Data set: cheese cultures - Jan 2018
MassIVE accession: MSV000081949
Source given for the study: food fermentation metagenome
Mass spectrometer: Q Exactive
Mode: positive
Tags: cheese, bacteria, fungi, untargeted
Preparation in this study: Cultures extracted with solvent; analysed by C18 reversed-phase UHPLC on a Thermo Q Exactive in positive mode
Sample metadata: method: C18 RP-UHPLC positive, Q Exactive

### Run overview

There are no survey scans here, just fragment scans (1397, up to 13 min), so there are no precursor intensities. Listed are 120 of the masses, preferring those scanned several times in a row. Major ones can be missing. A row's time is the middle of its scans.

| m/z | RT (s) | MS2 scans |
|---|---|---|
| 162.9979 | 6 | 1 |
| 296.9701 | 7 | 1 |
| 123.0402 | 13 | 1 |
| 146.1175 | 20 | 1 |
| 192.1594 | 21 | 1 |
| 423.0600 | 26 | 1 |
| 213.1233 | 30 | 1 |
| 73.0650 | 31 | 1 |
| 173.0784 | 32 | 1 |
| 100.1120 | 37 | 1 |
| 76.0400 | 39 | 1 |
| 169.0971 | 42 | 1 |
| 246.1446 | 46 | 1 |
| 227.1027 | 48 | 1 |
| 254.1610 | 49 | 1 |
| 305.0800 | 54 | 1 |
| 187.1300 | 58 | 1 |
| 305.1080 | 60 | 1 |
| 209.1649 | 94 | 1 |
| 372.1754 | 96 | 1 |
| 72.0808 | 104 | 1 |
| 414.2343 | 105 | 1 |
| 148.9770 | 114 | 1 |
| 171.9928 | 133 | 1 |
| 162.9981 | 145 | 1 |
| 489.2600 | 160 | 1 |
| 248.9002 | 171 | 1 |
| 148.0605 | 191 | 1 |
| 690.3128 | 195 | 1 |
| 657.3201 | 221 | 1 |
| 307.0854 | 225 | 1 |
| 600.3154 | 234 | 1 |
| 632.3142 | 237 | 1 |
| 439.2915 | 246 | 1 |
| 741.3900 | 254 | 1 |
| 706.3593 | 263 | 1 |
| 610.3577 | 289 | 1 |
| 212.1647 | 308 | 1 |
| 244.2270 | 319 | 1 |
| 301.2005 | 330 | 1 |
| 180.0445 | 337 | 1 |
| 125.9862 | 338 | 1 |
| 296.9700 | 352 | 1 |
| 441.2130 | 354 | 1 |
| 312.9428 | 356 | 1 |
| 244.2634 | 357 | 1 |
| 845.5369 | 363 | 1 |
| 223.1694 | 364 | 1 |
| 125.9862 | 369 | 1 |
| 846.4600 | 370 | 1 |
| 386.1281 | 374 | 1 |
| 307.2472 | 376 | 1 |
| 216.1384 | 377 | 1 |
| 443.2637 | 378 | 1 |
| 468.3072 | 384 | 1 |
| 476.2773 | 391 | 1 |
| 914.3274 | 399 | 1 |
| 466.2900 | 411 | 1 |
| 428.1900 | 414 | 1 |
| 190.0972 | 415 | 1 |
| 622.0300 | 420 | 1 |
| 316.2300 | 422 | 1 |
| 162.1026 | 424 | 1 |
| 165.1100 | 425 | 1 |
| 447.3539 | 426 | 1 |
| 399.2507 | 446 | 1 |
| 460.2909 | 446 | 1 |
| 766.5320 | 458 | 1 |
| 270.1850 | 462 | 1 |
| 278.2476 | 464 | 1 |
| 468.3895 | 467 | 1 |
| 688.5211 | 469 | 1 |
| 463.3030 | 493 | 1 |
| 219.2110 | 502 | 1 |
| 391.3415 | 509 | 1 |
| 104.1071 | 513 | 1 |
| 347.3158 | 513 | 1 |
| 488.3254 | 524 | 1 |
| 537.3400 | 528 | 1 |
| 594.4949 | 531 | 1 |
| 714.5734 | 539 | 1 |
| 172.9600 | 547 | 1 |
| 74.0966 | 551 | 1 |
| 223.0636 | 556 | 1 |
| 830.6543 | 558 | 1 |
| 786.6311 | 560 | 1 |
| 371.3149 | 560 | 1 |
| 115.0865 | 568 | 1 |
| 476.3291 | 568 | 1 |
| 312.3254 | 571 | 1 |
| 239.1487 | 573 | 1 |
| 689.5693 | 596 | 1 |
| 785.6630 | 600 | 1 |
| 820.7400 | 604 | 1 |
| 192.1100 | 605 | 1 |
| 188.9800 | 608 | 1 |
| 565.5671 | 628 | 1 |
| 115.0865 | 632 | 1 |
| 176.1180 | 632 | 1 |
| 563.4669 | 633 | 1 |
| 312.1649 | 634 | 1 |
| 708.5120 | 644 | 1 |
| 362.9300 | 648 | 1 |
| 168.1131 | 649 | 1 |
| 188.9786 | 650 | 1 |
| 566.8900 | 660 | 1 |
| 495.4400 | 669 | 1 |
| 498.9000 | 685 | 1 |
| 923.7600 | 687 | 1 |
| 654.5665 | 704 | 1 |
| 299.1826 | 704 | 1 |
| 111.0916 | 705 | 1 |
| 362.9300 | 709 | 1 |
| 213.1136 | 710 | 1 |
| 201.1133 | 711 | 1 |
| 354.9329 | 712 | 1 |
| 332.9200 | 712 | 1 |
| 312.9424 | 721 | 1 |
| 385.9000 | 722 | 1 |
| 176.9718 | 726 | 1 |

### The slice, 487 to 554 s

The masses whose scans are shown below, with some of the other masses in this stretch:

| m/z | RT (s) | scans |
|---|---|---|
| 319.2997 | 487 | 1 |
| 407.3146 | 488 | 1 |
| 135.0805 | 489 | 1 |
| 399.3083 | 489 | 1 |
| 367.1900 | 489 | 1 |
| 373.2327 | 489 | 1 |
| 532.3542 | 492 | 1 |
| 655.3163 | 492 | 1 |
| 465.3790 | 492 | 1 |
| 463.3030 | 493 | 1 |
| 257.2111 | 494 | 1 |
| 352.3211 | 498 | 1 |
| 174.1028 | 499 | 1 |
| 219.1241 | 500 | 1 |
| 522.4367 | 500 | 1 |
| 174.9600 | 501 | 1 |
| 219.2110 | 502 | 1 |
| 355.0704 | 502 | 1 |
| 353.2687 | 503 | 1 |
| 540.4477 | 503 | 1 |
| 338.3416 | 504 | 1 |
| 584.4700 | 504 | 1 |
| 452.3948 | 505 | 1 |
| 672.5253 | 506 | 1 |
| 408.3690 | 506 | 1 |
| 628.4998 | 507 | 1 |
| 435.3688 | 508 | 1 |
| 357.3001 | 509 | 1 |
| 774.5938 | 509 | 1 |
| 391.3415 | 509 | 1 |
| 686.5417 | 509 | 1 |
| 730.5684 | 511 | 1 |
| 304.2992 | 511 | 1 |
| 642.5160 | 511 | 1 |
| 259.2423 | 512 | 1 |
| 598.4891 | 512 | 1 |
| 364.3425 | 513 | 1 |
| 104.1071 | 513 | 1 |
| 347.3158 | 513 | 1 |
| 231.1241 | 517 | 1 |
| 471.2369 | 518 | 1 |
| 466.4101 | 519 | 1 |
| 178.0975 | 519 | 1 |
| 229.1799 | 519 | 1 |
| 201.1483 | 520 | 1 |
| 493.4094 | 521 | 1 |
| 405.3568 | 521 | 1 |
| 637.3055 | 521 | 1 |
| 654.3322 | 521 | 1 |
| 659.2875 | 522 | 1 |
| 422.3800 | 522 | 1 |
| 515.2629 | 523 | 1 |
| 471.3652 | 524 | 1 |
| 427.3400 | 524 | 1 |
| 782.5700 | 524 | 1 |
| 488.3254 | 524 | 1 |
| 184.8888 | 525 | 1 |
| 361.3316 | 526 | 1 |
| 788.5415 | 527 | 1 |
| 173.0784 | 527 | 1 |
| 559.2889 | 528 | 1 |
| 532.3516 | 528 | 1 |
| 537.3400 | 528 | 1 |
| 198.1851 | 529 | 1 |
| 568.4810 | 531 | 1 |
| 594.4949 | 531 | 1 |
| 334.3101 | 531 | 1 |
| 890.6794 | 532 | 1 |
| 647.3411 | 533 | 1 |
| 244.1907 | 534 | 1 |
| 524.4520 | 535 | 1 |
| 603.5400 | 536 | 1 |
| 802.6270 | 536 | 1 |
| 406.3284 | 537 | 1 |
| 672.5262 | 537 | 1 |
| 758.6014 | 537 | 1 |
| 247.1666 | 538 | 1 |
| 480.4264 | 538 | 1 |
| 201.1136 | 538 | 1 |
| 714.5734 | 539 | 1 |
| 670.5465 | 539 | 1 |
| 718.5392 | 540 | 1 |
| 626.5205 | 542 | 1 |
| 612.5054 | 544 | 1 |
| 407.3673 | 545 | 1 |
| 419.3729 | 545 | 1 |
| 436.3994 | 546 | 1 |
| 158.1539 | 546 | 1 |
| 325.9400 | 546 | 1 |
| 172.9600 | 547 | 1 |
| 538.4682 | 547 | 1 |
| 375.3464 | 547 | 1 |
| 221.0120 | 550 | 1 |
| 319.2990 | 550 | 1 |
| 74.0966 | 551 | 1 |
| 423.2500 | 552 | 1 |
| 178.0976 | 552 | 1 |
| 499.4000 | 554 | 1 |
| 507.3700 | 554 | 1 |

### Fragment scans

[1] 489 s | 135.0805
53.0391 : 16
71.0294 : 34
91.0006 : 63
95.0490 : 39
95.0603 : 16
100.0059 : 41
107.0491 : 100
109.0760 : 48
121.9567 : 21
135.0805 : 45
Composition C9H11O+; not identified further.

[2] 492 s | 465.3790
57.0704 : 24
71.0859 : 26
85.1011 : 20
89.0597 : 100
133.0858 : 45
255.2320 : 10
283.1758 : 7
Likely formula C25H52O7 ([M+H]+, ion C25H53O7+). (p = 0.97).
Peak formulas, by exact mass:
  m/z 57.0704 C4H9+
  m/z 71.0859 C5H11+
  m/z 85.1011 C6H13+
  m/z 255.2320 C16H31O2+
  m/z 283.1758 C12H27O7+ (loss of C13H26)

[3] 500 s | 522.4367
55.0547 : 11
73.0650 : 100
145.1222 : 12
Composition C28H60NO7+; not identified further. This ion alone may not settle the call. (p = 0.93).
Peak formulas, by exact mass:
  m/z 55.0547 C4H7+
  m/z 73.0650 C4H9O+
  m/z 145.1222 C8H17O2+

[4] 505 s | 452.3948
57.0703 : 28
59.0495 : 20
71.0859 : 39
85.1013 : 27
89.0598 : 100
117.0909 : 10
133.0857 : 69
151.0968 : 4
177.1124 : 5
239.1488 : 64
Likely CCCCCCCCCCCCCCOCCOCCOCCOCCOCCO or a close isomer (C24H50O6, [M+NH4]+). (p = 0.73). Likely class: Organooxygen compounds.
Peak formulas, by exact mass:
  m/z 57.0703 C4H9+
  m/z 59.0495 C3H7O+
  m/z 71.0859 C5H11+
  m/z 85.1013 C6H13+
  m/z 117.0909 C6H13O2+
  m/z 151.0968 C6H15O4+
  m/z 239.1488 C10H23O6+

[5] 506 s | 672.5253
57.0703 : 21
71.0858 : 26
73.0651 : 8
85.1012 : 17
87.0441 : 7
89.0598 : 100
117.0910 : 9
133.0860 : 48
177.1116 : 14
Likely formula C34H70O11 ([M+NH4]+, ion C34H74NO11+). (p = 0.99). Likely class: Organooxygen compounds.
Possible structures for C34H70O11 [M+NH4]+ (probability):
  CCCCCCCCCCCCCCOCCOCCOCCOCCOCCOCCOCCOCCOCCOCCO, p=0.54
  something else, p=0.46
Peak formulas, by exact mass:
  m/z 57.0703 C4H9+
  m/z 71.0858 C5H11+
  m/z 73.0651 C4H9O+
  m/z 85.1012 C6H13+
  m/z 87.0441 C4H7O2+
  m/z 89.0598 C4H9O2+
  m/z 117.0910 C6H13O2+
  m/z 133.0860 C6H13O3+
  m/z 177.1116 C8H17O4+

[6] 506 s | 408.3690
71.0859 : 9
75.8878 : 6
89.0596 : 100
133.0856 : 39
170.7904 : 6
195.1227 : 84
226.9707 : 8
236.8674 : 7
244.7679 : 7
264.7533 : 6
[M+NH4]+ of C22H46O5; a weak lead is 2-[2-[2-(2-tetradecoxyethoxy)ethoxy]ethoxy]ethanol, CCCCCCCCCCCCCCOCCOCCOCCOCCO or something close to it. (p = 0.62). Likely class: Organooxygen compounds.
Peak formulas, by exact mass:
  m/z 71.0859 C5H11+
  m/z 195.1227 C8H19O5+

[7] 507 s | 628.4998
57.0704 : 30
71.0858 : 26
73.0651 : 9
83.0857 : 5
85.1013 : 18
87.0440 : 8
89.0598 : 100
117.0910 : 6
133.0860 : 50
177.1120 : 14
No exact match. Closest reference: Polidocanol, CCCCCCCCCCCCOCCOCCOCCOCCOCCOCCOCCOCCOCCO ([M+NH4]+ 600.4681), shifted by +28.0313 (+C2H4). (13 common, 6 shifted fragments) So [M+NH4]+ of C32H66O10. Probably C2H4 more (chain two carbons longer, or two methyls); the site is not known.
Peak formulas, by exact mass:
  m/z 57.0704 C4H9+
  m/z 71.0858 C5H11+
  m/z 73.0651 C4H9O+
  m/z 83.0857 C6H11+
  m/z 85.1013 C6H13+
  m/z 87.0440 C4H7O2+
  m/z 89.0598 C4H9O2+
  m/z 117.0910 C6H13O2+
  m/z 133.0860 C6H13O3+
  m/z 177.1120 C8H17O4+

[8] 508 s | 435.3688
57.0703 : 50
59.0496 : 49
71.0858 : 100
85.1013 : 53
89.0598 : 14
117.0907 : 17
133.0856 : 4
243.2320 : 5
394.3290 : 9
Appears at about the same time as scan 4, and together they fit one molecule, C24H50O6, as [M+NH4]+ there and [M+H]+ here. So this ion is probably C24H51O6+.
Peak formulas, by exact mass:
  m/z 57.0703 C4H9+
  m/z 59.0496 C3H7O+
  m/z 71.0858 C5H11+
  m/z 85.1013 C6H13+
  m/z 117.0907 C6H13O2+
  m/z 243.2320 C15H31O2+ (loss of C9H20O4)

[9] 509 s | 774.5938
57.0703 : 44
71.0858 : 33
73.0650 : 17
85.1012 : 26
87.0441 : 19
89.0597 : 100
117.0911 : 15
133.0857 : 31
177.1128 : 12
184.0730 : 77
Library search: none. No formula scored well. Fragments with one fitting formula: 133.0857 C6H13O3+, 117.0911 C6H13O2+, 89.0597 C4H9O2+, 87.0441 C4H7O2+, 85.1012 C6H13+, 73.0650 C4H9O+, 71.0858 C5H11+, 57.0703 C4H9+.

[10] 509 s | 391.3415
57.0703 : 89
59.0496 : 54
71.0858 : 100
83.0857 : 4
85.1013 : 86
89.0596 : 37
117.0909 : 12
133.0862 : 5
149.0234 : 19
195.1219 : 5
Elutes with scan 6, and the two masses fit one molecule, C22H46O5, as [M+NH4]+ there and [M+H]+ here. That would make the ion C22H47O5+.
Possible structures for C22H46O5 [M+H]+ (probability):
  2-[2-[2-(2-tetradecoxyethoxy)ethoxy]ethoxy]ethanol, CCCCCCCCCCCCCCOCCOCCOCCOCCO, p=0.15
  CCCCCCCCCCCCCOCC(C)OCCOCCOCCO (in silico), p=0.03
  something else, p=0.82
Peak formulas, by exact mass:
  m/z 57.0703 C4H9+
  m/z 59.0496 C3H7O+
  m/z 71.0858 C5H11+
  m/z 83.0857 C6H11+
  m/z 85.1013 C6H13+
  m/z 117.0909 C6H13O2+
  m/z 195.1219 C8H19O5+ (loss of C14H28)

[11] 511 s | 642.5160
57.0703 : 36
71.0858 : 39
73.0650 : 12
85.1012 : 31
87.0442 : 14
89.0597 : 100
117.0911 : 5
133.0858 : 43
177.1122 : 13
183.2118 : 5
Likely formula C33H68O10 ([M+NH4]+, ion C33H72NO10+). (p = 0.96). Likely class: Organooxygen compounds.
Peak formulas, by exact mass:
  m/z 57.0703 C4H9+
  m/z 71.0858 C5H11+
  m/z 73.0650 C4H9O+
  m/z 85.1012 C6H13+
  m/z 87.0442 C4H7O2+
  m/z 89.0597 C4H9O2+
  m/z 117.0911 C6H13O2+
  m/z 133.0858 C6H13O3+
  m/z 177.1122 C8H17O4+

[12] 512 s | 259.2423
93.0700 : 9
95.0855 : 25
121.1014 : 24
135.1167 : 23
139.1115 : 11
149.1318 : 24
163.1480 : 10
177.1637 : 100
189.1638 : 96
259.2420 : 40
Composition C19H31+; not identified further. (p = 1.00).
Peak formulas, by exact mass:
  m/z 93.0700 C7H9+ (loss of C12H22)
  m/z 95.0855 C7H11+ (loss of C12H20)
  m/z 121.1014 C9H13+ (loss of C10H18)
  m/z 135.1167 C10H15+ (loss of C9H16)
  m/z 149.1318 C11H17+ (loss of C8H14)
  m/z 163.1480 C12H19+ (loss of C7H12)
  m/z 177.1637 C13H21+ (loss of C6H10)
  m/z 189.1638 C14H21+ (loss of C5H10)
  m/z 259.2420 C19H31+ (precursor)

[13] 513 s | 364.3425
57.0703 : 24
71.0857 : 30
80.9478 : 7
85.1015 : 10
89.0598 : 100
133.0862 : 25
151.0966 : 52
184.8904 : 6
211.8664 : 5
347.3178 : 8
[M+NH4]+ of C20H42O4; a weak lead is 2-[2-(2-tetradecoxyethoxy)ethoxy]ethanol, CCCCCCCCCCCCCCOCCOCCOCCO or something close to it. (p = 0.70). Likely class: Organooxygen compounds.
Peak formulas, by exact mass:
  m/z 57.0703 C4H9+
  m/z 71.0857 C5H11+
  m/z 85.1015 C6H13+
  m/z 151.0966 C6H15O4+

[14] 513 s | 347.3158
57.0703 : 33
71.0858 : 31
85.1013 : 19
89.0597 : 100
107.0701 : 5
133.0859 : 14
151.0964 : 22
Comes out with scan 13, and together they fit one molecule, C20H42O4, as [M+NH4]+ there and [M+H]+ here. Likely 2-[2-(2-tetradecoxyethoxy)ethoxy]ethanol, CCCCCCCCCCCCCCOCCOCCOCCO or a close isomer (C20H42O4, [M+H]+). (p = 0.71). Likely class: Organooxygen compounds.
Peak formulas, by exact mass:
  m/z 57.0703 C4H9+
  m/z 71.0858 C5H11+
  m/z 85.1013 C6H13+
  m/z 107.0701 C4H11O3+
  m/z 151.0964 C6H15O4+ (loss of C14H28)

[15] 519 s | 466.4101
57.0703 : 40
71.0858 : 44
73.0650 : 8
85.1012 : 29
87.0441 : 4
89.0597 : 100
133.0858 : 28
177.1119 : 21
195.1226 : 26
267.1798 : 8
[M+NH4]+ of C25H52O6; a weak lead is CCCCCCCCCCCCCCCOCCOCCOCCOCCOCCO or something close to it. (p = 0.54).
Peak formulas, by exact mass:
  m/z 57.0703 C4H9+
  m/z 71.0858 C5H11+
  m/z 73.0650 C4H9O+
  m/z 85.1012 C6H13+
  m/z 87.0441 C4H7O2+
  m/z 195.1226 C8H19O5+
  m/z 267.1798 C12H27O6+ (loss of C13H29N)

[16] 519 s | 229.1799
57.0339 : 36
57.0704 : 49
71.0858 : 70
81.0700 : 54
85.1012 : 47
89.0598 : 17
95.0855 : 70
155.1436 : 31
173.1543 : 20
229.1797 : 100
[M+H-H2O]+ of MG 10:0, C13H26O4. (p = 0.97).
Peak formulas, by exact mass:
  m/z 57.0339 C3H5O+ (loss of C10H20O2)
  m/z 57.0704 C4H9+ (loss of C9H16O3)
  m/z 71.0858 C5H11+ (loss of C8H14O3)
  m/z 81.0700 C6H9+ (loss of C7H16O3)
  m/z 85.1012 C6H13+ (loss of C7H12O3)
  m/z 95.0855 C7H11+ (loss of C6H14O3)
  m/z 155.1436 C10H19O+ (loss of C3H6O2)
  m/z 173.1543 C10H21O2+ (loss of C3H4O)
  m/z 229.1797 C13H25O3+ (precursor)

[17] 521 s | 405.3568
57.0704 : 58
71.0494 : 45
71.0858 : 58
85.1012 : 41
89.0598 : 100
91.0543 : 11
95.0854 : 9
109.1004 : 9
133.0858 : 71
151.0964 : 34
Likely formula C23H48O5 ([M+H]+, ion C23H49O5+). (p = 0.92).
Peak formulas, by exact mass:
  m/z 57.0704 C4H9+
  m/z 71.0494 C4H7O+
  m/z 71.0858 C5H11+
  m/z 85.1012 C6H13+
  m/z 91.0543 C7H7+
  m/z 95.0854 C7H11+
  m/z 109.1004 C8H13+
  m/z 151.0964 C6H15O4+

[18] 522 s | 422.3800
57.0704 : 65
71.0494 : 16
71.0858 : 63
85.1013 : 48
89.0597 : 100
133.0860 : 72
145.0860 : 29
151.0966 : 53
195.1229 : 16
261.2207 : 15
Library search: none. No formula scored well. Fragments with one fitting formula: 151.0966 C6H15O4+, 145.0860 C7H13O3+, 133.0860 C6H13O3+, 89.0597 C4H9O2+, 85.1013 C6H13+, 71.0858 C5H11+, 71.0494 C4H7O+, 57.0704 C4H9+.

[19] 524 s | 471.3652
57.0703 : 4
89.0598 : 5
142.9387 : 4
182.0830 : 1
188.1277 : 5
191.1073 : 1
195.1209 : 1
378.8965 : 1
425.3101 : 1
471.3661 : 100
Elutes with scan 15, and together they fit one molecule, C25H52O6, as [M+NH4]+ there and [M+Na]+ here. The ion is then C25H52NaO6+.

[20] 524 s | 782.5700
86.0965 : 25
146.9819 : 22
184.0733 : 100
Composition C42H82NNaO8P+; not identified further. (p = 0.95). Likely class: Glycerophospholipids.
Peak formulas, by exact mass:
  m/z 86.0965 C5H12N+
  m/z 146.9819 C2H5NaO4P+

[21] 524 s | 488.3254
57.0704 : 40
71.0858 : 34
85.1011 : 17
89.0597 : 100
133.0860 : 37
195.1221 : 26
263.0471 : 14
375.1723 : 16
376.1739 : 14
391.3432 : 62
Likely CCCCCCCCCCCCCCOCCOCCOCCOCCOS(=O)(=O)O or a close isomer (C22H46O8S, [M+NH4]+). (p = 0.71). Likely class: Organic sulfuric acids and derivatives.
Peak formulas, by exact mass:
  m/z 57.0704 C4H9+
  m/z 71.0858 C5H11+
  m/z 85.1011 C6H13+
  m/z 89.0597 C4H9O2+
  m/z 133.0860 C6H13O3+
  m/z 195.1221 C8H19O5+
  m/z 391.3432 C22H47O5+ (loss of H3NO3S)

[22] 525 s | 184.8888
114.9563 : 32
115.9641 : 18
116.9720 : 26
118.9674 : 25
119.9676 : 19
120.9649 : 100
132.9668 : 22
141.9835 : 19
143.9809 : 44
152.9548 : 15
Likely inorganic or metal-containing ion. (p = 0.80)

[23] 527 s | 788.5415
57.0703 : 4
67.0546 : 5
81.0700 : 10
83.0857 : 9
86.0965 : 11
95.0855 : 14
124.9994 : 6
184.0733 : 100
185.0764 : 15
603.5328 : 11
Probably PS 36:2, C42H78NO10P, as [M+H]+. (p = 0.84).
Peak formulas, by exact mass:
  m/z 57.0703 C4H9+
  m/z 67.0546 C5H7+
  m/z 81.0700 C6H9+
  m/z 83.0857 C6H11+
  m/z 86.0965 C5H12N+
  m/z 95.0855 C7H11+
  m/z 124.9994 C2H6O4P+
  m/z 184.0733 C5H15NO4P+
  m/z 603.5328 C39H71O4+ (loss of C3H8NO6P)

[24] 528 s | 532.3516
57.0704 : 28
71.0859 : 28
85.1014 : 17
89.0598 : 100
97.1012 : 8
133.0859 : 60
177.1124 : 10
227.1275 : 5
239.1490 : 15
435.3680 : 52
[M+NH4]+ of C24H50O9S; a weak lead is CCCCCCCCCCCCCCOCCOCCOCCOCCOCCOS(=O)(=O)O or something close to it. (p = 0.69).
Peak formulas, by exact mass:
  m/z 57.0704 C4H9+
  m/z 71.0859 C5H11+
  m/z 85.1014 C6H13+
  m/z 89.0598 C4H9O2+
  m/z 97.1012 C7H13+
  m/z 133.0859 C6H13O3+
  m/z 177.1124 C8H17O4+
  m/z 227.1275 C12H19O4+
  m/z 239.1490 C10H23O6+
  m/z 435.3680 C24H51O6+ (loss of H3NO3S)

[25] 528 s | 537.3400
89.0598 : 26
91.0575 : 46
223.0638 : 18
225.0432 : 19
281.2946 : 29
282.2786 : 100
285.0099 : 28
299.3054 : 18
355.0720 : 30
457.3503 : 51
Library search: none. No formula scored well. Fragments with one fitting formula: 89.0598 C4H9O2+.

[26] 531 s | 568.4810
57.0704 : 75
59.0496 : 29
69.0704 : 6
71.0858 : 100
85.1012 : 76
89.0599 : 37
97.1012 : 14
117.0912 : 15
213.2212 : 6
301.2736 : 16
[M+NH4]+ of C30H62O8; a weak lead is CCCCCCCCCCCCOCC(C)OCC(C)OCC(C)OCC(C)OCCOCCOCCO or something close to it. (p = 0.51).
Possible structures for C30H62O8 [M+NH4]+ (probability):
  CCCCCCCCCCCCOCC(C)OCC(C)OCC(C)OCC(C)OCCOCCOCCO, p=0.22
  CCCCCCCCCCCCCOCC(C)OCC(C)OCC(C)OCCOCCOCCOCCO, p=0.14
  something else, p=0.64
Peak formulas, by exact mass:
  m/z 57.0704 C4H9+
  m/z 59.0496 C3H7O+
  m/z 69.0704 C5H9+
  m/z 71.0858 C5H11+
  m/z 85.1012 C6H13+
  m/z 97.1012 C7H13+
  m/z 117.0912 C6H13O2+
  m/z 213.2212 C14H29O+
  m/z 301.2736 C18H37O3+

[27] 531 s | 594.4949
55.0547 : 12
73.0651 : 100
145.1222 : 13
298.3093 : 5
Ion formula probably C32H68NO8+. (p = 0.52).
Possible structures for C32H64O8 [M+NH4]+ (probability):
  1,6,11,16,21,26,31,36-octaoxacyclotetracontane, C1CCOCCCCOCCCCOCCCCOCCCCOCCCCOCCCCOCCCCOC1, p=0.32
  something else, p=0.68
Peak formulas, by exact mass:
  m/z 55.0547 C4H7+
  m/z 73.0651 C4H9O+
  m/z 145.1222 C8H17O2+

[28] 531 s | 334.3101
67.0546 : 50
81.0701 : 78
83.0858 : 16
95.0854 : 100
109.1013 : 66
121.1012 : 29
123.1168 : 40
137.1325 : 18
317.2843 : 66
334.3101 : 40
Composition C22H40NO+; not identified further. (p = 1.00).
Peak formulas, by exact mass:
  m/z 67.0546 C5H7+
  m/z 81.0701 C6H9+
  m/z 83.0858 C6H11+
  m/z 95.0854 C7H11+
  m/z 109.1013 C8H13+
  m/z 121.1012 C9H13+
  m/z 123.1168 C9H15+
  m/z 137.1325 C10H17+ (loss of C12H23NO)
  m/z 317.2843 C22H37O+ (loss of NH3)
  m/z 334.3101 C22H40NO+ (precursor)

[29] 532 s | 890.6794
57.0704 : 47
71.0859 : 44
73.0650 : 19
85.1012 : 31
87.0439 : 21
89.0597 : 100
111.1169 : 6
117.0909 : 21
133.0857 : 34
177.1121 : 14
[M+NH4]+ of C45H92O15; a weak lead is CCCCCCCCCCCCCCCCCOCCOCCOCCOCCOCCOCCOCCOCCOCCOCCOCCOCCOCCOCCO or something close to it. (p = 0.51). Likely class: Organooxygen compounds.
Peak formulas, by exact mass:
  m/z 57.0704 C4H9+
  m/z 71.0859 C5H11+
  m/z 73.0650 C4H9O+
  m/z 85.1012 C6H13+
  m/z 87.0439 C4H7O2+
  m/z 89.0597 C4H9O2+
  m/z 111.1169 C8H15+
  m/z 117.0909 C6H13O2+
  m/z 133.0857 C6H13O3+
  m/z 177.1121 C8H17O4+

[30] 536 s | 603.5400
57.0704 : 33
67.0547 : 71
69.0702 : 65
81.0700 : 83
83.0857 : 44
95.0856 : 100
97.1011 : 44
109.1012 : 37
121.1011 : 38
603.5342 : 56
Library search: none. No formula scored well. Fragments with one fitting formula: 121.1011 C9H13+, 109.1012 C8H13+, 97.1011 C7H13+, 95.0856 C7H11+, 83.0857 C6H11+, 81.0700 C6H9+, 69.0702 C5H9+, 67.0547 C5H7+, 57.0704 C4H9+.

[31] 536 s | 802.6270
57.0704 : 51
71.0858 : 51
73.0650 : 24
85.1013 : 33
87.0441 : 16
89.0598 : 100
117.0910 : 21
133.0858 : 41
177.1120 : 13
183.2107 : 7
Ion formula probably C41H88NO13+. (p = 0.67).
Possible structures for C41H84O13 [M+NH4]+ (probability):
  CCCCCCCCCCCCCOCCOCCOCCOCCOCCOCCOCCOCCOCCOCCOCCOCCOCCCC, p=0.15
  CCCCCCCCCCCCCCCCCOCCOCCOCCOCCOCCOCCOCCOCCOCCOCCOCCOCCO, p=0.08
  something else, p=0.77
Peak formulas, by exact mass:
  m/z 57.0704 C4H9+
  m/z 71.0858 C5H11+
  m/z 73.0650 C4H9O+
  m/z 85.1013 C6H13+
  m/z 87.0441 C4H7O2+
  m/z 89.0598 C4H9O2+
  m/z 117.0910 C6H13O2+
  m/z 133.0858 C6H13O3+
  m/z 177.1120 C8H17O4+
  m/z 183.2107 C13H27+

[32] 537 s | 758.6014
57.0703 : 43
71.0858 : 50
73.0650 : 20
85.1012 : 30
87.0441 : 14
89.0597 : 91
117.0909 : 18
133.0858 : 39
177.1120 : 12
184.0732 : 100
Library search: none. No formula scored well. Fragments with one fitting formula: 133.0858 C6H13O3+, 117.0909 C6H13O2+, 89.0597 C4H9O2+, 87.0441 C4H7O2+, 85.1012 C6H13+, 73.0650 C4H9O+, 71.0858 C5H11+, 57.0703 C4H9+.

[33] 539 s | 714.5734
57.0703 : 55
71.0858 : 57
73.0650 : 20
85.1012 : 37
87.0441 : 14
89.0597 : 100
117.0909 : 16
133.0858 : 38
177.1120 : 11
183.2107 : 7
Likely formula C37H76O11 ([M+NH4]+, ion C37H80NO11+). (p = 0.93). Likely class: Organooxygen compounds.
Peak formulas, by exact mass:
  m/z 57.0703 C4H9+
  m/z 71.0858 C5H11+
  m/z 73.0650 C4H9O+
  m/z 85.1012 C6H13+
  m/z 87.0441 C4H7O2+
  m/z 117.0909 C6H13O2+
  m/z 183.2107 C13H27+

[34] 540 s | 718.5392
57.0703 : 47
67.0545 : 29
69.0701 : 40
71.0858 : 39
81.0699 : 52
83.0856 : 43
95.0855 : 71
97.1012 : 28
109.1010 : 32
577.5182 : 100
Composition C39H77NO8P+; not identified further. (p = 1.00). Likely class: Glycerophospholipids.
Peak formulas, by exact mass:
  m/z 57.0703 C4H9+
  m/z 67.0545 C5H7+
  m/z 69.0701 C5H9+
  m/z 71.0858 C5H11+
  m/z 81.0699 C6H9+
  m/z 83.0856 C6H11+
  m/z 95.0855 C7H11+
  m/z 97.1012 C7H13+
  m/z 109.1010 C8H13+
  m/z 577.5182 C37H69O4+ (loss of C2H8NO4P)

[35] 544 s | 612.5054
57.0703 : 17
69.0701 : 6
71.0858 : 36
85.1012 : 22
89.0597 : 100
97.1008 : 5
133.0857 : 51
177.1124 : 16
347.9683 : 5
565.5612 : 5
[M+NH4]+ of C32H66O9; a weak lead is CCCCCCCCCCCCCCCCOCCOCCOCCOCCOCCOCCOCCOCCO or something close to it. (p = 0.69). Likely class: Organooxygen compounds.
Peak formulas, by exact mass:
  m/z 57.0703 C4H9+
  m/z 69.0701 C5H9+
  m/z 71.0858 C5H11+
  m/z 85.1012 C6H13+
  m/z 97.1008 C7H13+

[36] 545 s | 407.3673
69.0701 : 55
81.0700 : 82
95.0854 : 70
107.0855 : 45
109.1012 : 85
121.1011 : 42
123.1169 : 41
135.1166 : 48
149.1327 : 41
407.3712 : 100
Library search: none. Formula candidates: C30H47+, score 0.77. If C30H47+: fragments: 149.1327 C11H17+, 135.1166 C10H15+, 123.1169 C9H15+, 121.1011 C9H13+, 109.1012 C8H13+, 107.0855 C8H11+, 95.0854 C7H11+, 81.0700 C6H9+, 69.0701 C5H9+.

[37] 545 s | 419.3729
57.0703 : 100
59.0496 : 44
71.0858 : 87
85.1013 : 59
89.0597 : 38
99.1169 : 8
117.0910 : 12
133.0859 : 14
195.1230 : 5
[M+H]+ of C24H50O5; a weak lead is CCCCCCCCCCCCOCC(C)OCC(C)OCC(C)OCC(C)O or something close to it. (p = 0.54). Likely class: Organooxygen compounds.
Peak formulas, by exact mass:
  m/z 57.0703 C4H9+
  m/z 59.0496 C3H7O+
  m/z 71.0858 C5H11+
  m/z 85.1013 C6H13+
  m/z 99.1169 C7H15+
  m/z 117.0910 C6H13O2+
  m/z 195.1230 C8H19O5+

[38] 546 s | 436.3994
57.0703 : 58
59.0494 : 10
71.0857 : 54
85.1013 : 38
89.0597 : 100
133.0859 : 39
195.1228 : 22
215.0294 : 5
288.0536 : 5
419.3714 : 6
Appears at about the same time as scan 37, and the two masses fit one molecule, C24H50O5, as [M+H]+ there and [M+NH4]+ here. The ion is then C24H54NO5+.
Possible structures for C24H50O5 [M+NH4]+ (probability):
  2-[2-[2-(2-hexadecoxyethoxy)ethoxy]ethoxy]ethanol, CCCCCCCCCCCCCCCCOCCOCCOCCOCCO, p=0.43
  something else, p=0.57
Peak formulas, by exact mass:
  m/z 57.0703 C4H9+
  m/z 59.0494 C3H7O+
  m/z 71.0857 C5H11+
  m/z 85.1013 C6H13+
  m/z 195.1228 C8H19O5+

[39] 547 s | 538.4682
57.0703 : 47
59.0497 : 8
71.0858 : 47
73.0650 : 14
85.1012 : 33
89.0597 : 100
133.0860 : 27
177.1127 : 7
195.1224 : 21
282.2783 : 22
Composition C29H64NO7+; not identified further. (p = 0.93). Likely class: Organooxygen compounds.
Peak formulas, by exact mass:
  m/z 57.0703 C4H9+
  m/z 59.0497 C3H7O+
  m/z 71.0858 C5H11+
  m/z 73.0650 C4H9O+
  m/z 85.1012 C6H13+
  m/z 195.1224 C8H19O5+
  m/z 282.2783 C18H36NO+

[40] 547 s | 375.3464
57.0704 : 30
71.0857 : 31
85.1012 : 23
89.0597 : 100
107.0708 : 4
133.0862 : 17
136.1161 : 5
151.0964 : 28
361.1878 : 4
[M+H]+ of C22H46O4; a weak lead is 1-[2-[2-(2-butoxyethoxy)ethoxy]ethoxy]dodecane, CCCCCCCCCCCCOCCOCCOCCOCCCC or something close to it. (p = 0.61). Likely class: Organooxygen compounds.
Peak formulas, by exact mass:
  m/z 57.0704 C4H9+
  m/z 71.0857 C5H11+
  m/z 85.1012 C6H13+
  m/z 107.0708 C4H11O3+
  m/z 151.0964 C6H15O4+

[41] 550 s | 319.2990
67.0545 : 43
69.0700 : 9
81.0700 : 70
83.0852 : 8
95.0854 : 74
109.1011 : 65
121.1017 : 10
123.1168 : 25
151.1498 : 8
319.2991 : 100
Composition C22H39O+; not identified further. (p = 1.00).
Peak formulas, by exact mass:
  m/z 67.0545 C5H7+
  m/z 69.0700 C5H9+
  m/z 81.0700 C6H9+
  m/z 83.0852 C6H11+
  m/z 95.0854 C7H11+
  m/z 109.1011 C8H13+
  m/z 121.1017 C9H13+ (loss of C13H26O)
  m/z 123.1168 C9H15+ (loss of C13H24O)
  m/z 319.2991 C22H39O+ (precursor)

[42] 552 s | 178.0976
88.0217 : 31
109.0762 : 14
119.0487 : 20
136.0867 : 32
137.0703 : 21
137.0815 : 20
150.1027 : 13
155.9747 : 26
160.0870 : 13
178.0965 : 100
Composition C9H12N3O+; not identified further. (p = 0.93).
Peak formulas, by exact mass:
  m/z 109.0762 C6H9N2+ (loss of C3H3NO)
  m/z 119.0487 C8H7O+ (loss of CH5N3)
  m/z 136.0867 C7H10N3+ (loss of C2H2O)
  m/z 137.0703 C7H9N2O+ (loss of C2H3N)
  m/z 150.1027 C8H12N3+ (loss of CO)
  m/z 160.0870 C9H10N3+ (loss of H2O)
  m/z 178.0965 C9H12N3O+ (precursor)

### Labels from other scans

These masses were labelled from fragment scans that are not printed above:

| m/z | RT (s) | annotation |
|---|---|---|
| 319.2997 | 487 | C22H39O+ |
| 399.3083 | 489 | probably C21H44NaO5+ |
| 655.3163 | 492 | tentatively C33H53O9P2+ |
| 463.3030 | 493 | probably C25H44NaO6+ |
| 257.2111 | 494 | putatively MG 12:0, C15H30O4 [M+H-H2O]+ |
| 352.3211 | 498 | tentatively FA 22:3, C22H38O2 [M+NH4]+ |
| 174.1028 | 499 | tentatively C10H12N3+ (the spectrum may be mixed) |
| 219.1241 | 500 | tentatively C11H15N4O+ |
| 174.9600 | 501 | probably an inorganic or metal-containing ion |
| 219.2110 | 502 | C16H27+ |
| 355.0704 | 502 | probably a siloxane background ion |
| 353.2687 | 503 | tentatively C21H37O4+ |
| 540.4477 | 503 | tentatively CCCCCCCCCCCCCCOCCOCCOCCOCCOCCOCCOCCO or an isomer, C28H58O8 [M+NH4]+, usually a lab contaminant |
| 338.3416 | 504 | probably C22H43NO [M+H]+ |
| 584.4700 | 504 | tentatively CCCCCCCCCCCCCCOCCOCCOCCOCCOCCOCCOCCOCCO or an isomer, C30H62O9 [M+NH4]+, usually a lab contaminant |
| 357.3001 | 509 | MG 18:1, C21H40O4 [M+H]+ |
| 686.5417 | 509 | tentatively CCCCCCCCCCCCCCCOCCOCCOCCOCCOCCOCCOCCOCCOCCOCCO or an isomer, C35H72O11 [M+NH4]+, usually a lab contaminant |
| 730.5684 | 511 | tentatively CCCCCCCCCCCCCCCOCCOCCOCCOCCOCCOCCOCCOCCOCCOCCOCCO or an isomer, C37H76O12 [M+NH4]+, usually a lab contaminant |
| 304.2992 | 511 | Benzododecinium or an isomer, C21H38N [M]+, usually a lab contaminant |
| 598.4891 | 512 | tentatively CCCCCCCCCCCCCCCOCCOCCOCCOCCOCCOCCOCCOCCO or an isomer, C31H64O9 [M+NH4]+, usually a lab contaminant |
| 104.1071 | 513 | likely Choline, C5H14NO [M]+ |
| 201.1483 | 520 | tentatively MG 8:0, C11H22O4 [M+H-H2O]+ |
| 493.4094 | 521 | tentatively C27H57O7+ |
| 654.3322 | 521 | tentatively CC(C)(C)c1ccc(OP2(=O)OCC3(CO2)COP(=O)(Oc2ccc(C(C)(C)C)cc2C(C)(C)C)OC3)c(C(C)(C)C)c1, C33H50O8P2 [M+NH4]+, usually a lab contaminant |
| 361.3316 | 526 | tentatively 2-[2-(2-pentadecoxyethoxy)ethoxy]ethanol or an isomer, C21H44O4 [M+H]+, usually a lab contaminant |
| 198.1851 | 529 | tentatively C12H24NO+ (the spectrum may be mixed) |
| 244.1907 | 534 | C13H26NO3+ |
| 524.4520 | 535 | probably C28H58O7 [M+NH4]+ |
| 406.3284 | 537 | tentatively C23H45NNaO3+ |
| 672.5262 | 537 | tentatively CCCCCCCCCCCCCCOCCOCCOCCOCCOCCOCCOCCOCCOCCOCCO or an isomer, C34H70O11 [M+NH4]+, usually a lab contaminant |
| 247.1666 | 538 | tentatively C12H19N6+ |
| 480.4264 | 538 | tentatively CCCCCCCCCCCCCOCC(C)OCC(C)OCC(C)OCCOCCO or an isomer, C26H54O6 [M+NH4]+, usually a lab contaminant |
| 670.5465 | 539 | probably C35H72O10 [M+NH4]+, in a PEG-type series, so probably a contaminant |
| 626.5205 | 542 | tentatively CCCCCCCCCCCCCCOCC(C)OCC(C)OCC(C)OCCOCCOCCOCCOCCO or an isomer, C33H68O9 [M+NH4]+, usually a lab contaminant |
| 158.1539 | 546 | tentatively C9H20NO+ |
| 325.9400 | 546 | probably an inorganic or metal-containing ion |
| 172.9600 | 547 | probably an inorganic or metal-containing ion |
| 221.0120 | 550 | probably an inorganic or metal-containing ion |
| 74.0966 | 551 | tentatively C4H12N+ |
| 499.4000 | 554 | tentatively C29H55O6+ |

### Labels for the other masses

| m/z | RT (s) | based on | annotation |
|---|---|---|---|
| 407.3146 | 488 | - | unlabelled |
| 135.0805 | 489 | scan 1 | probably C9H11O+ |
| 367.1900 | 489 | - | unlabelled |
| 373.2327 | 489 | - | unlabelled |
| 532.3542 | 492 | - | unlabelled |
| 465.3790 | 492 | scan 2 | probably C25H52O7 [M+H]+ |
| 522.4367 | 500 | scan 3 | probably C28H60NO7+ |
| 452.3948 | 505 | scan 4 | likely CCCCCCCCCCCCCCOCCOCCOCCOCCOCCO or an isomer, C24H50O6 [M+NH4]+, usually a lab contaminant |
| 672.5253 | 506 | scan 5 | probably C34H70O11 [M+NH4]+ |
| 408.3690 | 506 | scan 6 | tentatively 2-[2-[2-(2-tetradecoxyethoxy)ethoxy]ethoxy]ethanol or an isomer, C22H46O5 [M+NH4]+, usually a lab contaminant |
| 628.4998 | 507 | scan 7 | probably C32H66O10 [M+NH4]+ |
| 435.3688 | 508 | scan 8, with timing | probably [M+H]+ of the molecule that gives 452.3948 (likely CCCCCCCCCCCCCCOCCOCCOCCOCCOCCO or an isomer), usually a lab contaminant |
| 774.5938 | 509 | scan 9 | unlabelled |
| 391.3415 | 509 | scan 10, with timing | probably [M+H]+ of the molecule that gives 408.3690 (C22H46O5), usually a lab contaminant |
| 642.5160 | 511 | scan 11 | probably C33H68O10 [M+NH4]+ |
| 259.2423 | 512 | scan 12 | C19H31+ |
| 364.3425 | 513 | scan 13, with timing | probably [M+NH4]+ of the molecule that gives 347.3158 (likely 2-[2-(2-tetradecoxyethoxy)ethoxy]ethanol or an isomer), usually a lab contaminant |
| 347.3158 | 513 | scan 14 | likely 2-[2-(2-tetradecoxyethoxy)ethoxy]ethanol or an isomer, C20H42O4 [M+H]+, usually a lab contaminant |
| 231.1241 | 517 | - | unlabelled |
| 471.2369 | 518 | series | probably an ethoxylated polymer, one of a series 44.026 Da apart in neutral mass |
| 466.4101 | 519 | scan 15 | tentatively CCCCCCCCCCCCCCCOCCOCCOCCOCCOCCO or an isomer, C25H52O6 [M+NH4]+, usually a lab contaminant |
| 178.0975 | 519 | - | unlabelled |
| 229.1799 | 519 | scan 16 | MG 10:0, C13H26O4 [M+H-H2O]+ |
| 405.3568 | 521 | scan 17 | probably C23H48O5 [M+H]+ |
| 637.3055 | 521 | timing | probably [M+H]+ of the molecule that gives 654.3322 (C33H50O8P2), usually a lab contaminant |
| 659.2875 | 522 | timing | probably [M+Na]+ of the molecule that gives 654.3322 (C33H50O8P2), usually a lab contaminant |
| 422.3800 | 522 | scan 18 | unlabelled |
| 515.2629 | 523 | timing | probably [M+2Na-H]+ of the molecule that gives 488.3254 (likely CCCCCCCCCCCCCCOCCOCCOCCOCCOS(=O)(=O)O or an isomer), usually a lab contaminant |
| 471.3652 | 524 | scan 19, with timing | probably [M+Na]+ of the molecule that gives 466.4101 (tentatively CCCCCCCCCCCCCCCOCCOCCOCCOCCOCCO or an isomer), usually a lab contaminant |
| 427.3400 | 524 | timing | probably [M+Na]+ of the molecule that gives 405.3568 (C23H48O5) |
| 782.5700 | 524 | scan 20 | C42H82NNaO8P+ |
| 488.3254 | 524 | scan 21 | likely CCCCCCCCCCCCCCOCCOCCOCCOCCOS(=O)(=O)O or an isomer, C22H46O8S [M+NH4]+, usually a lab contaminant |
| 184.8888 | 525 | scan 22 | probably an inorganic or metal-containing ion |
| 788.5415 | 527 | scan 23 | likely PS 36:2, C42H78NO10P [M+H]+ |
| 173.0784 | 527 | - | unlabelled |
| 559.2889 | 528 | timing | probably [M+2Na-H]+ of the molecule that gives 532.3516 (tentatively CCCCCCCCCCCCCCOCCOCCOCCOCCOCCOS(=O)(=O)O or an isomer), usually a lab contaminant |
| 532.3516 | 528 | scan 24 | tentatively CCCCCCCCCCCCCCOCCOCCOCCOCCOCCOS(=O)(=O)O or an isomer, C24H50O9S [M+NH4]+, usually a lab contaminant |
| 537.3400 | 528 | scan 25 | unlabelled |
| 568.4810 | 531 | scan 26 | tentatively CCCCCCCCCCCCOCC(C)OCC(C)OCC(C)OCC(C)OCCOCCOCCO or an isomer, C30H62O8 [M+NH4]+, usually a lab contaminant |
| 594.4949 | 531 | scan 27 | tentatively C32H68NO8+ |
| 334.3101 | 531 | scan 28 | C22H40NO+ |
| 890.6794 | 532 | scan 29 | tentatively CCCCCCCCCCCCCCCCCOCCOCCOCCOCCOCCOCCOCCOCCOCCOCCOCCOCCOCCOCCO or an isomer, C45H92O15 [M+NH4]+, usually a lab contaminant |
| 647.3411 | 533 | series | probably an ethoxylated polymer, one of a series 44.026 Da apart in neutral mass |
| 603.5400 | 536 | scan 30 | unlabelled |
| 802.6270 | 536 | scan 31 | tentatively C41H88NO13+, in a PEG-type series, so probably a contaminant |
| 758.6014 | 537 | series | probably an ethoxylated polymer, one of a series 44.026 Da apart in neutral mass |
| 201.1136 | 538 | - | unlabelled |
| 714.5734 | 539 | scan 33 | probably C37H76O11 [M+NH4]+, in a PEG-type series, so probably a contaminant |
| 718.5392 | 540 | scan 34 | C39H77NO8P+ |
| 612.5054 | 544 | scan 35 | tentatively CCCCCCCCCCCCCCCCOCCOCCOCCOCCOCCOCCOCCOCCO or an isomer, C32H66O9 [M+NH4]+, usually a lab contaminant |
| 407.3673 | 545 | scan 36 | unlabelled |
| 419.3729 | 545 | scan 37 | tentatively CCCCCCCCCCCCOCC(C)OCC(C)OCC(C)OCC(C)O or an isomer, C24H50O5 [M+H]+, usually a lab contaminant |
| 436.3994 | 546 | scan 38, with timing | probably [M+NH4]+ of the molecule that gives 419.3729 (tentatively CCCCCCCCCCCCOCC(C)OCC(C)OCC(C)OCC(C)O or an isomer), usually a lab contaminant |
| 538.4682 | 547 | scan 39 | C29H64NO7+, in a PEG-type series, so probably a contaminant |
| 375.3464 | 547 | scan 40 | tentatively 1-[2-[2-(2-butoxyethoxy)ethoxy]ethoxy]dodecane or an isomer, C22H46O4 [M+H]+, usually a lab contaminant |
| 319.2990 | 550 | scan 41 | C22H39O+ |
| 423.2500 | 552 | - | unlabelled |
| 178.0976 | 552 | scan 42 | C9H12N3O+ |
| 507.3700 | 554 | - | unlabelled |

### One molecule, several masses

- At 505 s, 2 masses probably come from one molecule, likely CCCCCCCCCCCCCCOCCOCCOCCOCCOCCO or an isomer (C24H50O6), usually a lab contaminant: 452.3948 [M+NH4]+ and 435.3688 [M+H]+.
- At 506 s, 2 masses probably come from one molecule, tentatively 2-[2-[2-(2-tetradecoxyethoxy)ethoxy]ethoxy]ethanol or an isomer (C22H46O5), usually a lab contaminant: 408.3690 [M+NH4]+ and 391.3415 [M+H]+.
- At 513 s, 2 masses probably come from one molecule, likely 2-[2-(2-tetradecoxyethoxy)ethoxy]ethanol or an isomer (C20H42O4), usually a lab contaminant: 347.3158 [M+H]+ and 364.3425 [M+NH4]+.
- At 519 s, 2 masses probably come from one molecule, tentatively CCCCCCCCCCCCCCCOCCOCCOCCOCCOCCO or an isomer (C25H52O6), usually a lab contaminant: 466.4101 [M+NH4]+ and 471.3652 [M+Na]+.
- At 521 s, 2 masses probably come from one molecule, C23H48O5: 405.3568 [M+H]+ and 427.3400 [M+Na]+.
- At 521 s, 3 masses probably come from one molecule, tentatively CC(C)(C)c1ccc(OP2(=O)OCC3(CO2)COP(=O)(Oc2ccc(C(C)(C)C)cc2C(C)(C)C)OC3)c(C(C)(C)C)c1 (C33H50O8P2), usually a lab contaminant: 654.3322 [M+NH4]+, 637.3055 [M+H]+ and 659.2875 [M+Na]+.
- At 524 s, 2 masses probably come from one molecule, likely CCCCCCCCCCCCCCOCCOCCOCCOCCOS(=O)(=O)O or an isomer (C22H46O8S), usually a lab contaminant: 488.3254 [M+NH4]+ and 515.2629 [M+2Na-H]+.
- At 528 s, 2 masses probably come from one molecule, tentatively CCCCCCCCCCCCCCOCCOCCOCCOCCOCCOS(=O)(=O)O or an isomer (C24H50O9S), usually a lab contaminant: 532.3516 [M+NH4]+ and 559.2889 [M+2Na-H]+.
- At 545 s, 2 masses probably come from one molecule, tentatively CCCCCCCCCCCCOCC(C)OCC(C)OCC(C)OCC(C)O or an isomer (C24H50O5), usually a lab contaminant: 419.3729 [M+H]+ and 436.3994 [M+NH4]+.